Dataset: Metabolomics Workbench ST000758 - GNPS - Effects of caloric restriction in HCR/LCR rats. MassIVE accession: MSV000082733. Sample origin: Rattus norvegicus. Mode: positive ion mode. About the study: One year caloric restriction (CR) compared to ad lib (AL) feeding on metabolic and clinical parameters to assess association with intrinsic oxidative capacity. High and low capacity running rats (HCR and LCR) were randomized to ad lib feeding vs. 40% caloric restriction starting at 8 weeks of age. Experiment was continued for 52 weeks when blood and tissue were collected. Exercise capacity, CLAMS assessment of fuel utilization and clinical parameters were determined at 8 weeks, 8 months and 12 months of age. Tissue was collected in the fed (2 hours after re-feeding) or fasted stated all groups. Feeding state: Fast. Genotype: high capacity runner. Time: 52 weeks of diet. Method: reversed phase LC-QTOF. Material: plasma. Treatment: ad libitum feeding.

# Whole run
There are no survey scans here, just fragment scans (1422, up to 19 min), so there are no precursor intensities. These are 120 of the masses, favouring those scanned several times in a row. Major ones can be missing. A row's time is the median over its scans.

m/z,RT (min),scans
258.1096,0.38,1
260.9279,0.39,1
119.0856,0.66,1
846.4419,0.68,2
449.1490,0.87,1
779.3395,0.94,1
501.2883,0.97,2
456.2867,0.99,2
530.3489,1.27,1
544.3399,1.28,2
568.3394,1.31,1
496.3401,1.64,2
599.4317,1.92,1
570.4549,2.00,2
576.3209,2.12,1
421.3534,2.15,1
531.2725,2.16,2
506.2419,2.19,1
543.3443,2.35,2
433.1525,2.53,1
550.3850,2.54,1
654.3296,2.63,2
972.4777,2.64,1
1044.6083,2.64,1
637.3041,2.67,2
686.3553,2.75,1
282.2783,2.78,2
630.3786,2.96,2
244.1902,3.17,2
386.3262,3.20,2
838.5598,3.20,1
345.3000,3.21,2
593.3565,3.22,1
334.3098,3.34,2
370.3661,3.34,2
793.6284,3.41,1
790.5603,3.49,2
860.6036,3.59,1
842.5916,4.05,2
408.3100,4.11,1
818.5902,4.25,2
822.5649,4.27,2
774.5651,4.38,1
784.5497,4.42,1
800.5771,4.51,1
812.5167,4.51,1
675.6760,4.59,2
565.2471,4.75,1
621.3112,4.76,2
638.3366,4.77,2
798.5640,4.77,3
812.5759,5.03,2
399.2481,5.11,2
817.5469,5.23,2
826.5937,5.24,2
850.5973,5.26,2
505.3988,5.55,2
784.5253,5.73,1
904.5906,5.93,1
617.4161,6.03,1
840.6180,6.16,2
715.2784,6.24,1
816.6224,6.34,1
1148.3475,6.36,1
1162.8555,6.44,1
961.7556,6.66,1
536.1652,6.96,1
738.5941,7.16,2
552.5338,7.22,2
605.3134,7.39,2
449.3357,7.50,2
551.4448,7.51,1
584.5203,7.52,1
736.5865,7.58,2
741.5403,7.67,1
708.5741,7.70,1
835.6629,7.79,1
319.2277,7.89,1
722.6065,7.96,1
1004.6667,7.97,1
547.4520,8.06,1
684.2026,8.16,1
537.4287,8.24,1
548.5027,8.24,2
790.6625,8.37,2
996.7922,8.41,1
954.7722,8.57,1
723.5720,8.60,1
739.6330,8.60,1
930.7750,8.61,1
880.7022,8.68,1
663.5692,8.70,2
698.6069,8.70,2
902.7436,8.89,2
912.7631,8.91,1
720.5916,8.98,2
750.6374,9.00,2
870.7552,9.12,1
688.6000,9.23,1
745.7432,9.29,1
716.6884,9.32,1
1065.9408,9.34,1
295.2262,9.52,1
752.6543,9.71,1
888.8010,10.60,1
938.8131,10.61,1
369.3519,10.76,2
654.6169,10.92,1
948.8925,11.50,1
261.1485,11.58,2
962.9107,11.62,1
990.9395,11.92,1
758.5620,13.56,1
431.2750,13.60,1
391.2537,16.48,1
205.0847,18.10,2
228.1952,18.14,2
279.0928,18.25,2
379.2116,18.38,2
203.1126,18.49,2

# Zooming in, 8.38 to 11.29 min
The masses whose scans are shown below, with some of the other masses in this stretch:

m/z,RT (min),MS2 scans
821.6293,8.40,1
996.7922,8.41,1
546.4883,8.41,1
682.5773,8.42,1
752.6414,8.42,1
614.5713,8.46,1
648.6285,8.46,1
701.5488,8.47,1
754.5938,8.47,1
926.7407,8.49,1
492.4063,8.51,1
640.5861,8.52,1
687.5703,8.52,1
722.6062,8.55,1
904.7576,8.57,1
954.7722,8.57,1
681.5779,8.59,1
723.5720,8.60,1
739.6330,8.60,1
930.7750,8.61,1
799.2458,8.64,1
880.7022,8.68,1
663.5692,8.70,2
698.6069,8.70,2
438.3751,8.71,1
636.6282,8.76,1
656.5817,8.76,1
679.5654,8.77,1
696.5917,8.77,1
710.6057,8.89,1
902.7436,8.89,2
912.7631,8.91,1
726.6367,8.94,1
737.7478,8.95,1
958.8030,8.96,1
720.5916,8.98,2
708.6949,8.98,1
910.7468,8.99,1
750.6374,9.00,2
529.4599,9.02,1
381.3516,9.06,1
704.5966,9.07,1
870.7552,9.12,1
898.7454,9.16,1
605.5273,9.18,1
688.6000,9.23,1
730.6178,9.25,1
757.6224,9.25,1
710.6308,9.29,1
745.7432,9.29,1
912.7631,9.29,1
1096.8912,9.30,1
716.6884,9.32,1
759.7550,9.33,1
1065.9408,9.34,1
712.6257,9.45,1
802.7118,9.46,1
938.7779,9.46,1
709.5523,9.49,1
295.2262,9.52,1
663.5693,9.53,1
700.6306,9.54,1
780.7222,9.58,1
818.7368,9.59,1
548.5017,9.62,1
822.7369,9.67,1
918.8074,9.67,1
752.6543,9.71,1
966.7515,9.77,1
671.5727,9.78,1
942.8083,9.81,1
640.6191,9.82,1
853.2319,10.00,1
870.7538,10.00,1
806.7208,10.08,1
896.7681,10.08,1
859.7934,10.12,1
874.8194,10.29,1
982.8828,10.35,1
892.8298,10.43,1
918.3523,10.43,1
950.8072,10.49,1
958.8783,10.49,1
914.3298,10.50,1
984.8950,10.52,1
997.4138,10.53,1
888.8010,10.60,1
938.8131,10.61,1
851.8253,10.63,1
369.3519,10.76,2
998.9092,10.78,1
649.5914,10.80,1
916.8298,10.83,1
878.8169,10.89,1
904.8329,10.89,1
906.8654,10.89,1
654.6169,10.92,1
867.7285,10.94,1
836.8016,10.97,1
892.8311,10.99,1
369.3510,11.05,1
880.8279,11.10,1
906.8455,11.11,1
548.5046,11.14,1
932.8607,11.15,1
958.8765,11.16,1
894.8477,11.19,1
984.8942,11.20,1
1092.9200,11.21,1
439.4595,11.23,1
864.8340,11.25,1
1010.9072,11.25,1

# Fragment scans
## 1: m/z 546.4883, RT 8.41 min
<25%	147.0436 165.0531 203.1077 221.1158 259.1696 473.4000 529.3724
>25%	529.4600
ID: Ion formula C35H64NO3+; adduct and structure open. (p = 1.00).
Peaks: 529.4600: C35H61O3+ loss of NH3 | 473.4000: C31H53O3+ loss of C4H11N | 259.1696: C17H23O2+ | 203.1077: C13H15O2+ | 147.0436: C9H7O2+

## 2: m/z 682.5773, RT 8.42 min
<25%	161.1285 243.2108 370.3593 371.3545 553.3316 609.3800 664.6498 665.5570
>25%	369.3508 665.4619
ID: Ion formula probably C44H76NO4+. (p = 0.56).
Peaks: 370.3593: C27H46+• | 369.3508: C27H45+ | 243.2108: C18H27+

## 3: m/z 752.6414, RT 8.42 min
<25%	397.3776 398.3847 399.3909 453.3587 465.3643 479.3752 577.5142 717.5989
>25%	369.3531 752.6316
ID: No confident formula. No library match.

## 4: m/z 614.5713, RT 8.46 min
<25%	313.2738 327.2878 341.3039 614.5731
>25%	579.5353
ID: Level 3: C37H72O5 | [M+NH4]+ | DG 34:0 or isomer.
Peaks: 614.5731: precursor | 579.5353: C37H71O4+ loss of H2O + NH3 | 341.3039: C21H41O3+ | 313.2738: C19H37O3+

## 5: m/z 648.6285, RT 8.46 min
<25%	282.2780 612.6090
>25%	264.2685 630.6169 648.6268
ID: [M+H]+ of Cer 18:1;O2/24:1, C42H81NO3 (rule-based lipid annotation).
Peaks: 648.6268: precursor | 630.6169: C42H80NO2+ loss of H2O | 612.6090: C42H78NO+ loss of 2 H2O | 264.2685: C18H34N+

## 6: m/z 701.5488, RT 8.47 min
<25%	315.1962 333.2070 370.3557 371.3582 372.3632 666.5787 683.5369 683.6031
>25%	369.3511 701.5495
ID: Ion formula probably C47H73O4+. (p = 0.58).
Structure candidates for C47H72O4 [M+H]+, most likely first: 8% CCCCC1CCC(c2ccc(OC(=O)CCC(=O)OC3CCC4(C)C(=CCC5C4CCC4(C)C(C(C)CCCC(C)C)CCC54)C3)cc2)CC1 | 7% CC(C)CCCC(C)C1CCC2C3CC=C4CC(OC(=O)CCCC=CCC5C=CC(=O)C5=CC=CCCCCCO)CCC4(C)C3CCC12C (in silico) | 85% none of these
Peaks: 701.5495: precursor | 369.3511: C27H45+ | 333.2070: C20H29O4+ | 315.1962: C20H27O3+

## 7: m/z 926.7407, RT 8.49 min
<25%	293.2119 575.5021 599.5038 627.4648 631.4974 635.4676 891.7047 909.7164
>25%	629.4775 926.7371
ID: Precursor loses NH3 to 909.7164, H2O + NH3 to 891.7047. No confident formula. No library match.

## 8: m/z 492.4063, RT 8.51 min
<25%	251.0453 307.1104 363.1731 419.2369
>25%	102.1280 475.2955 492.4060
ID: Ion formula probably C30H54NO4+. A better scan would help confirm this. (p = 0.79)

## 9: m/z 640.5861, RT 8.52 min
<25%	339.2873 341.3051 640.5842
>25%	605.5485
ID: Likely formula C39H74O5 ([M+NH4]+, ion C39H78NO5+). (p = 1.00). Class: Glycerolipids.
Peaks: 640.5842: precursor | 605.5485: C39H73O4+ loss of H2O + NH3 | 341.3051: C21H41O3+

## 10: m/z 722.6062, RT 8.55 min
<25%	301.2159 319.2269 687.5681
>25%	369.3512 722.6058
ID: [M+NH4]+ of CE 20:4;O2, C47H76O4. (p = 0.93).
Peaks: 722.6058: precursor | 369.3512: C27H45+ | 319.2269: C20H31O3+ | 301.2159: C20H29O2+

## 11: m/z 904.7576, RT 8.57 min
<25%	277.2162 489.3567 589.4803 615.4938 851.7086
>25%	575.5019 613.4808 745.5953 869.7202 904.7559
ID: Likely formula C55H98O8 ([M+NH4]+, ion C55H102NO8+). (p = 0.98). Class: Glycerolipids.
Peaks: 904.7559: precursor | 869.7202: C55H97O7+ loss of H2O + NH3 | 745.5953: C46H81O7+ | 575.5019: C37H67O4+ | 489.3567: C30H49O5+ | 277.2162: C18H29O2+

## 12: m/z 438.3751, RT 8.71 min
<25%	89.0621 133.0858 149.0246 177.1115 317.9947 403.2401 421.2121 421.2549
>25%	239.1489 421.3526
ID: Likely formula C23H48O6 ([M+NH4]+, ion C23H52NO6+). (p = 0.95). Class: Organooxygen compounds.
Structure candidates for C23H48O6 [M+NH4]+, most likely first: 16% 2-[2-[2-[2-(2-tridecoxyethoxy)ethoxy]ethoxy]ethoxy]ethanol, CCCCCCCCCCCCCOCCOCCOCCOCCOCCO | 8% CCCCCCCCCCCC(C)OCCOCCOCCOCCOCCO (in silico) | 3% CC(C)CC(C)CCCC(C)CCOCCOCCOCCOCCOCCO | 73% none of these
Peaks: 421.3526: C23H49O6+ loss of NH3 | 239.1489: C10H23O6+

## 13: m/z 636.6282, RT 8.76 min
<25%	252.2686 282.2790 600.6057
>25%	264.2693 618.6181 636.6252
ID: ceramide; Cer 18:1;O2/23:0; C41H81NO3; [M+H]+.
Peaks: 636.6252: precursor | 618.6181: C41H80NO2+ loss of H2O | 600.6057: C41H78NO+ loss of 2 H2O | 282.2790: C18H36NO+ | 264.2693: C18H34N+ | 252.2686: C17H34N+

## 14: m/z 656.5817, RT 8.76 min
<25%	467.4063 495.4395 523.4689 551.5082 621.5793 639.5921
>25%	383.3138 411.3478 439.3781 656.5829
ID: Level 3: TG 36:0 | C39H74O6 | [M+NH4]+.
Peaks: 656.5829: precursor | 495.4395: C31H59O4+ | 439.3781: C27H51O4+ | 411.3478: C25H47O4+

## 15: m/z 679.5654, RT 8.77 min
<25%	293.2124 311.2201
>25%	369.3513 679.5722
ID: Ion formula C45H75O4+; adduct and structure open. (p = 0.98). Class: Steroids and steroid derivatives.
Peaks: 679.5722: precursor | 369.3513: C27H45+ | 293.2124: C18H29O3+

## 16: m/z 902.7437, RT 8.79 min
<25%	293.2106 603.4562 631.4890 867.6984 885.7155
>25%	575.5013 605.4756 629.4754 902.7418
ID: Ion formula probably C55H100NO8+.
Peaks: 902.7418: precursor | 885.7155: C55H97O8+ loss of NH3 | 629.4754: C39H65O6+ | 605.4756: C37H65O6+ | 575.5013: C37H67O4+ | 293.2106: C18H29O3+

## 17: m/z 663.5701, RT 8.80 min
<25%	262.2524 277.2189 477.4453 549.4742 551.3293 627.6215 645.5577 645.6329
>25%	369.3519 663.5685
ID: Ion formula probably C45H75O3+. This ion alone may not settle the call.

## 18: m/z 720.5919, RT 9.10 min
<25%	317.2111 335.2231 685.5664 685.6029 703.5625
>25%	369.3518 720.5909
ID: [M+NH4]+ of C47H74O4; best candidate, uncertain: CCCCCC(O)C=CC1C(=O)C=CC1CC=CCCCC(=O)OC1CCC2(C)C(=CCC3C2CCC2(C)C(C(C)CCCC(C)C)CCC32)C1. (p = 0.61).
Structure candidates for C47H74O4 [M+NH4]+, most likely first: 61% CCCCCC(O)C=CC1C(=O)C=CC1CC=CCCCC(=O)OC1CCC2(C)C(=CCC3C2CCC2(C)C(C(C)CCCC(C)C)CCC32)C1 | 39% none of these
Peaks: 720.5909: precursor | 369.3518: C27H45+ | 335.2231: C20H31O4+ | 317.2111: C20H29O3+

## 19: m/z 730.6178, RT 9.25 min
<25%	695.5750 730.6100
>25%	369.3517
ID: Probably CE 22:6;O, C49H76O3, as [M+NH4]+. (p = 0.85).
Peaks: 730.6100: precursor | 695.5750: C49H75O2+ loss of H2O + NH3 | 369.3517: C27H45+

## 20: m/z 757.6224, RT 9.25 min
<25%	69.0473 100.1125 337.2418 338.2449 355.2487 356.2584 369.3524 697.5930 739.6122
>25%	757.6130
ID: Precursor loses H2O to 739.6122. Candidate ion formulas, none certain: C43H86N2O6P+, score 0.68. The first would be C43H85N2O6P as [M+H]+. If C43H86N2O6P+: assigned product ions: 739.6122 C43H84N2O5P+, 697.5930 C42H82O5P+, 369.3524 C27H45+, 338.2449 C16H37NO4P+, 100.1125 C6H14N+. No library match.

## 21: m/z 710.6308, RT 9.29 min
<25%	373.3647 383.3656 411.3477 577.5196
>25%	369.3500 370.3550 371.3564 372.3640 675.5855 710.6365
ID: No confident formula. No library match.

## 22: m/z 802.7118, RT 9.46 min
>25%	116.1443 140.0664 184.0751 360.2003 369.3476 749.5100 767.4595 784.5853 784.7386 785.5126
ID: Low-mass fragments fit 116.1443 C7H18N+. No confident formula. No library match.

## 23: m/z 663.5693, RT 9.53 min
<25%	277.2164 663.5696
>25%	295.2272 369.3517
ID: Likely formula C45H74O3 ([M+H]+, ion C45H75O3+). (p = 1.00). Class: Steroids and steroid derivatives.
Structure candidates for C45H74O3 [M+H]+, most likely first: 14% CCCCCc1oc(CCCCCCC(=O)OC2CCC3(C)C(=CCC4C3CCC3(C)C(C(C)CCCC(C)C)CCC43)C2)c(C)c1C | 86% none of these
Peaks: 663.5696: precursor | 369.3517: C27H45+ | 295.2272: C18H31O3+ | 277.2164: C18H29O2+

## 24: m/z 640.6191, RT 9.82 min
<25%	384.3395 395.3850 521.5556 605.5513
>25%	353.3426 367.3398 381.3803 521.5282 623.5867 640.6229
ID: Ion formula probably C40H82NO4+. A better scan would help confirm this.

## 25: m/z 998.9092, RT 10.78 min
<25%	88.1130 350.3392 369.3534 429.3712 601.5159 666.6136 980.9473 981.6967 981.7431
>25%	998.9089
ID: Ion formula probably C64H120NO6+. (p = 0.72).
Peaks: 998.9089: precursor | 429.3712: C29H49O2+ | 369.3534: C27H45+

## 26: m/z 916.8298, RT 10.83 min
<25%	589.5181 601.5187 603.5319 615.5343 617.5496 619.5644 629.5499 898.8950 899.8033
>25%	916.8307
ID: Lipid: TG 55:3 (C58H106O6, [M+NH4]+).
Peaks: 916.8307: precursor | 899.8033: C58H107O6+ loss of NH3 | 629.5499: C41H73O4+ | 619.5644: C40H75O4+ | 617.5496: C40H73O4+ | 615.5343: C40H71O4+ | 601.5187: C39H69O4+ | 589.5181: C38H69O4+

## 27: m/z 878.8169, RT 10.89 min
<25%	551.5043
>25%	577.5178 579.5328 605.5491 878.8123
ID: Lipid: TG 52:1 (C55H104O6, [M+NH4]+). Only the total of carbons and double bonds is known.
Peaks: 878.8123: precursor | 605.5491: C39H73O4+ | 579.5328: C37H71O4+ | 577.5178: C37H69O4+ | 551.5043: C35H67O4+

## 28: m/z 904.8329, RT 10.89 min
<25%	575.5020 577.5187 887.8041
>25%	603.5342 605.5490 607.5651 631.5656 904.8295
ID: [M+NH4]+ of TG 54:2, C57H106O6 (rule-based lipid annotation).
Peaks: 904.8295: precursor | 887.8041: C57H107O6+ loss of NH3 | 631.5656: C41H75O4+ | 607.5651: C39H75O4+ | 605.5490: C39H73O4+ | 603.5342: C39H71O4+ | 577.5187: C37H69O4+ | 575.5020: C37H67O4+

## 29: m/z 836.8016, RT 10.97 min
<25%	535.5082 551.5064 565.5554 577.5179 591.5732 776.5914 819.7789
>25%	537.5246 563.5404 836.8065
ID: Ion formula probably C53H106NO5+.
Peaks: 836.8065: precursor | 819.7789: C53H103O5+ loss of NH3 | 591.5732: C39H75O3+ | 565.5554: C37H73O3+ | 563.5404: C37H71O3+ | 551.5064: C35H67O4+ | 537.5246: C35H69O3+ | 535.5082: C35H67O3+

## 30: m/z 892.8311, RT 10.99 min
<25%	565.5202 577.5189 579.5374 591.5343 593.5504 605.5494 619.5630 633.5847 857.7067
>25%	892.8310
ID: Lipid: TG 53:1 (C56H106O6, [M+NH4]+).
Peaks: 892.8310: precursor | 633.5847: C41H77O4+ | 605.5494: C39H73O4+ | 593.5504: C38H73O4+ | 591.5343: C38H71O4+ | 579.5374: C37H71O4+ | 577.5189: C37H69O4+ | 565.5202: C36H69O4+

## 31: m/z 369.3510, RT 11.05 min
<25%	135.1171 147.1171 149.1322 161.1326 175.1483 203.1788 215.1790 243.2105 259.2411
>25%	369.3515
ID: Ion formula C27H45+; adduct and structure open. (p = 1.00). Class: Steroids and steroid derivatives.
Peaks: 369.3515: precursor | 259.2411: C19H31+ | 243.2105: C18H27+ | 215.1790: C16H23+ | 203.1788: C15H23+ | 175.1483: C13H19+ | 161.1326: C12H17+ | 149.1322: C11H17+ | 147.1171: C11H15+ | 135.1171: C10H15+

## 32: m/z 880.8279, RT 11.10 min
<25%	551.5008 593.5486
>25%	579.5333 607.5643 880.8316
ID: triacylglycerol; TG 52:0; C55H106O6; [M+NH4]+.
Peaks: 880.8316: precursor | 607.5643: C39H75O4+ | 593.5486: C38H73O4+ | 579.5333: C37H71O4+

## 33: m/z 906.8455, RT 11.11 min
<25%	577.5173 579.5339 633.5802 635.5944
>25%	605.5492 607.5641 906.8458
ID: Lipid: TG 54:1 (C57H108O6, [M+NH4]+). Sum composition; the individual chains are not resolved.
Peaks: 906.8458: precursor | 633.5802: C41H77O4+ | 607.5641: C39H75O4+ | 605.5492: C39H73O4+ | 579.5339: C37H71O4+ | 577.5173: C37H69O4+

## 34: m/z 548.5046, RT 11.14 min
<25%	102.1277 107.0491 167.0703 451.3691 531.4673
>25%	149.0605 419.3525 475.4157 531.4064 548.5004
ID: Low-mass fragments fit 102.1277 C6H16N+. No confident formula. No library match.

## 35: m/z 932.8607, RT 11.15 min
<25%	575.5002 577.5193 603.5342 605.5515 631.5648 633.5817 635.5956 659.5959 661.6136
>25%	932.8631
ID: triacylglycerol; TG 56:2; C59H110O6; [M+NH4]+.
Peaks: 932.8631: precursor | 661.6136: C43H81O4+ | 659.5959: C43H79O4+ | 635.5956: C41H79O4+ | 633.5817: C41H77O4+ | 631.5648: C41H75O4+ | 605.5515: C39H73O4+ | 603.5342: C39H71O4+ | 577.5193: C37H69O4+

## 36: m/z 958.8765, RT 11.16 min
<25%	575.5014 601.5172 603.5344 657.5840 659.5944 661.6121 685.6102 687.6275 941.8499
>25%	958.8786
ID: Level 3: TG 58:3 | C61H112O6 | [M+NH4]+.
Peaks: 958.8786: precursor | 941.8499: C61H113O6+ loss of NH3 | 687.6275: C45H83O4+ | 661.6121: C43H81O4+ | 657.5840: C43H77O4+ | 603.5344: C39H71O4+ | 601.5172: C39H69O4+ | 575.5014: C37H67O4+

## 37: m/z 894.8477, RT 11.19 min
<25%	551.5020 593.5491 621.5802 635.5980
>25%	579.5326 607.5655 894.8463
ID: Level 3: TG 53:0 | C56H108O6 | [M+NH4]+.
Peaks: 894.8463: precursor | 635.5980: C41H79O4+ | 621.5802: C40H77O4+ | 607.5655: C39H75O4+ | 593.5491: C38H73O4+ | 579.5326: C37H71O4+ | 551.5020: C35H67O4+

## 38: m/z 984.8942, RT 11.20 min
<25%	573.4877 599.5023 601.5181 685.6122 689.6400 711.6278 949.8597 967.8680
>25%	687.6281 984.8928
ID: Lipid: TG 60:4 (C63H114O6, [M+NH4]+).
Peaks: 984.8928: precursor | 967.8680: C63H115O6+ loss of NH3 | 949.8597: C63H113O5+ loss of H2O + NH3 | 711.6278: C47H83O4+ | 687.6281: C45H83O4+ | 685.6122: C45H81O4+ | 601.5181: C39H69O4+ | 599.5023: C39H67O4+ | 573.4877: C37H65O4+

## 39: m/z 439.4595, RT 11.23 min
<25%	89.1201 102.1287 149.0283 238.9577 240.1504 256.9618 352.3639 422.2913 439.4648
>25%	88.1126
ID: Low-mass fragments fit 102.1287 C6H16N+, 88.1126 C5H14N+. No confident formula. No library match.

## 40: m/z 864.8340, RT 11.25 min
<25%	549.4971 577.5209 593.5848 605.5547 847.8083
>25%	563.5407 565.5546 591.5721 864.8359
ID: Ion formula probably C55H110NO5+.
Peaks: 864.8359: precursor | 847.8083: C55H107O5+ loss of NH3 | 593.5848: C39H77O3+ | 591.5721: C39H75O3+ | 565.5546: C37H73O3+ | 563.5407: C37H71O3+

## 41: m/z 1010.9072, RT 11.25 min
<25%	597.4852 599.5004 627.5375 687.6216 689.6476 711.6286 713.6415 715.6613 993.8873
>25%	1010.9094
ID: Lipid: TG 62:5 (C65H116O6, [M+NH4]+). Sum composition; the individual chains are not resolved.
Peaks: 1010.9094: precursor | 993.8873: C65H117O6+ loss of NH3 | 715.6613: C47H87O4+ | 711.6286: C47H83O4+ | 689.6476: C45H85O4+ | 627.5375: C41H71O4+

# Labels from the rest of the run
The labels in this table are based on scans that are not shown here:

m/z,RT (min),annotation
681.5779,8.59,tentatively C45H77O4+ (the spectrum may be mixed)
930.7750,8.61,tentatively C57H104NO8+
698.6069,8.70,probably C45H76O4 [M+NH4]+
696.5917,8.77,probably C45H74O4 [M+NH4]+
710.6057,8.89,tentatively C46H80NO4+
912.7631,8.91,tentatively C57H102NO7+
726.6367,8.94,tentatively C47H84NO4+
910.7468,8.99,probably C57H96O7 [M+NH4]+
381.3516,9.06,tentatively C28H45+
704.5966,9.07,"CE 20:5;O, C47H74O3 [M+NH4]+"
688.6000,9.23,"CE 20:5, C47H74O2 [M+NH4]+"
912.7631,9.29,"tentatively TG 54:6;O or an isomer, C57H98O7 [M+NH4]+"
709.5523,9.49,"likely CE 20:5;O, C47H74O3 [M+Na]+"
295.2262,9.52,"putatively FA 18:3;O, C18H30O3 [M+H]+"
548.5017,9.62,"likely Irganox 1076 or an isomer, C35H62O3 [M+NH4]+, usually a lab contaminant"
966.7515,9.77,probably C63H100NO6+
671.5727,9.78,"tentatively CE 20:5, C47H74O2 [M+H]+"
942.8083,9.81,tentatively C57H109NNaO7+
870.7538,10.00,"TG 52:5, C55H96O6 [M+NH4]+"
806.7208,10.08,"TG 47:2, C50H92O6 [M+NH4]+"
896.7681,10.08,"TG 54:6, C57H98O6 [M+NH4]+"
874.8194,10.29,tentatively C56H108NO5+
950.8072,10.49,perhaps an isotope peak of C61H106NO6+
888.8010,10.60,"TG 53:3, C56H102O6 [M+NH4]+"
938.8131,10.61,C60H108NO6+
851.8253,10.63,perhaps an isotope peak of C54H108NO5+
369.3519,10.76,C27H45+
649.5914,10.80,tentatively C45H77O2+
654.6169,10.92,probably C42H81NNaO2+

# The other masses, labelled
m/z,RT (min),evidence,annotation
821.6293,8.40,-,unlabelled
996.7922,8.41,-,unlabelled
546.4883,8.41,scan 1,C35H64NO3+
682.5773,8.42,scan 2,tentatively C44H76NO4+
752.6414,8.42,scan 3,unlabelled
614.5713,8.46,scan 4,"tentatively DG 34:0 or an isomer, C37H72O5 [M+NH4]+"
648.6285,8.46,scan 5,"Cer 18:1;O2/24:1, C42H81NO3 [M+H]+"
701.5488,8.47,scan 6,tentatively C47H73O4+
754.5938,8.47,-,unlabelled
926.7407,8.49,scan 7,unlabelled
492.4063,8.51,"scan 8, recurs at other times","tentatively C30H54NO4+ (perhaps background, or a peak's tail)"
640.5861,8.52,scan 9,probably C39H74O5 [M+NH4]+
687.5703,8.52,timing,probably [M+H-H2O]+ of the molecule that gives 722.6062 (CE 20:4;O2)
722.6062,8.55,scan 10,"CE 20:4;O2, C47H76O4 [M+NH4]+"
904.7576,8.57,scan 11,probably C55H98O8 [M+NH4]+
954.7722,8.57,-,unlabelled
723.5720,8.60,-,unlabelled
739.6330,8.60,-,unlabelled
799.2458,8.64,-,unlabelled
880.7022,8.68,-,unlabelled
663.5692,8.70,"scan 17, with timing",probably [M+H-H2O]+ of the molecule that gives 698.6069 (C45H76O4)
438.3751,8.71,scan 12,probably C23H48O6 [M+NH4]+
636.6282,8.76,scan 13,"Cer 18:1;O2/23:0, C41H81NO3 [M+H]+"
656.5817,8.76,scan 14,"TG 36:0, C39H74O6 [M+NH4]+"
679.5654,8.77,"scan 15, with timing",probably [M+H]+ of the molecule that gives 696.5917 (C45H74O4)
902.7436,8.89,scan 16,tentatively C55H100NO8+
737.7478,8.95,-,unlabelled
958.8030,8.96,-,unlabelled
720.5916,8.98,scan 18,"tentatively CCCCCC(O)C=CC1C(=O)C=CC1CC=CCCCC(=O)OC1CCC2(C)C(=CCC3C2CCC2(C)C(C(C)CCCC(C)C)CCC32)C1, C47H74O4 [M+NH4]+"
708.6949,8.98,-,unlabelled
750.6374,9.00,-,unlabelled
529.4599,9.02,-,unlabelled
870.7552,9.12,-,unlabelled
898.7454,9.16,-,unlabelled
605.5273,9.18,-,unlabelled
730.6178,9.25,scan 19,"likely CE 22:6;O, C49H76O3 [M+NH4]+"
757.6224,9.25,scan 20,unlabelled
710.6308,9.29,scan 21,unlabelled
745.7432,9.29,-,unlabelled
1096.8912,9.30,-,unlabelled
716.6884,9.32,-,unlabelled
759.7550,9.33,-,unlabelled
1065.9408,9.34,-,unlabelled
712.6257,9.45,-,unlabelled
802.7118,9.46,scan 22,unlabelled
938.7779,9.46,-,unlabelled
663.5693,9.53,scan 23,probably C45H74O3 [M+H]+
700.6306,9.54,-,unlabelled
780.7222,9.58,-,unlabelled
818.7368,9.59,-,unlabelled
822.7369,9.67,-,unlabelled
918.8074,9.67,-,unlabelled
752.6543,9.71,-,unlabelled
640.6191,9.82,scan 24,tentatively C40H82NO4+
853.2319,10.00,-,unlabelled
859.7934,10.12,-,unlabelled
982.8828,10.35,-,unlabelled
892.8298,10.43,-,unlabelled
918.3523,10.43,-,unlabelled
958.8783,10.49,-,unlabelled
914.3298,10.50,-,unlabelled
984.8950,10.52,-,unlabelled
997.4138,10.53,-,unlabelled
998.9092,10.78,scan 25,tentatively C64H120NO6+
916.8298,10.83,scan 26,"TG 55:3, C58H106O6 [M+NH4]+"
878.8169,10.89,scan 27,"TG 52:1, C55H104O6 [M+NH4]+"
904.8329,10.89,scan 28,"TG 54:2, C57H106O6 [M+NH4]+"
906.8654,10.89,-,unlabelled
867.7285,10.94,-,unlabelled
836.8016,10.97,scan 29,tentatively C53H106NO5+
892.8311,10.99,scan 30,"TG 53:1, C56H106O6 [M+NH4]+"
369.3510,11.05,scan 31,C27H45+
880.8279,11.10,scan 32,"TG 52:0, C55H106O6 [M+NH4]+"
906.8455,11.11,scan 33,"TG 54:1, C57H108O6 [M+NH4]+"
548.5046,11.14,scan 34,unlabelled
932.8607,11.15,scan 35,"TG 56:2, C59H110O6 [M+NH4]+"
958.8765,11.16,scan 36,"TG 58:3, C61H112O6 [M+NH4]+"
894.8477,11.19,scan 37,"TG 53:0, C56H108O6 [M+NH4]+"
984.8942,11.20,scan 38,"TG 60:4, C63H114O6 [M+NH4]+"
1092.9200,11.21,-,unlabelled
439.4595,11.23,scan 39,unlabelled
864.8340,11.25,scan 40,tentatively C55H110NO5+
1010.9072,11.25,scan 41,"TG 62:5, C65H116O6 [M+NH4]+"

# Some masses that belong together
- At 8.55 min, 2 masses probably come from one molecule, CE 20:4;O2 (C47H76O4): 722.6062 [M+NH4]+ and 687.5703 [M+H-H2O]+.
- At 8.70 min, 2 masses probably come from one molecule, C45H76O4: 698.6069 [M+NH4]+ and 663.5692 [M+H-H2O]+.
- At 8.77 min, 2 masses probably come from one molecule, C45H74O4: 696.5917 [M+NH4]+ and 679.5654 [M+H]+.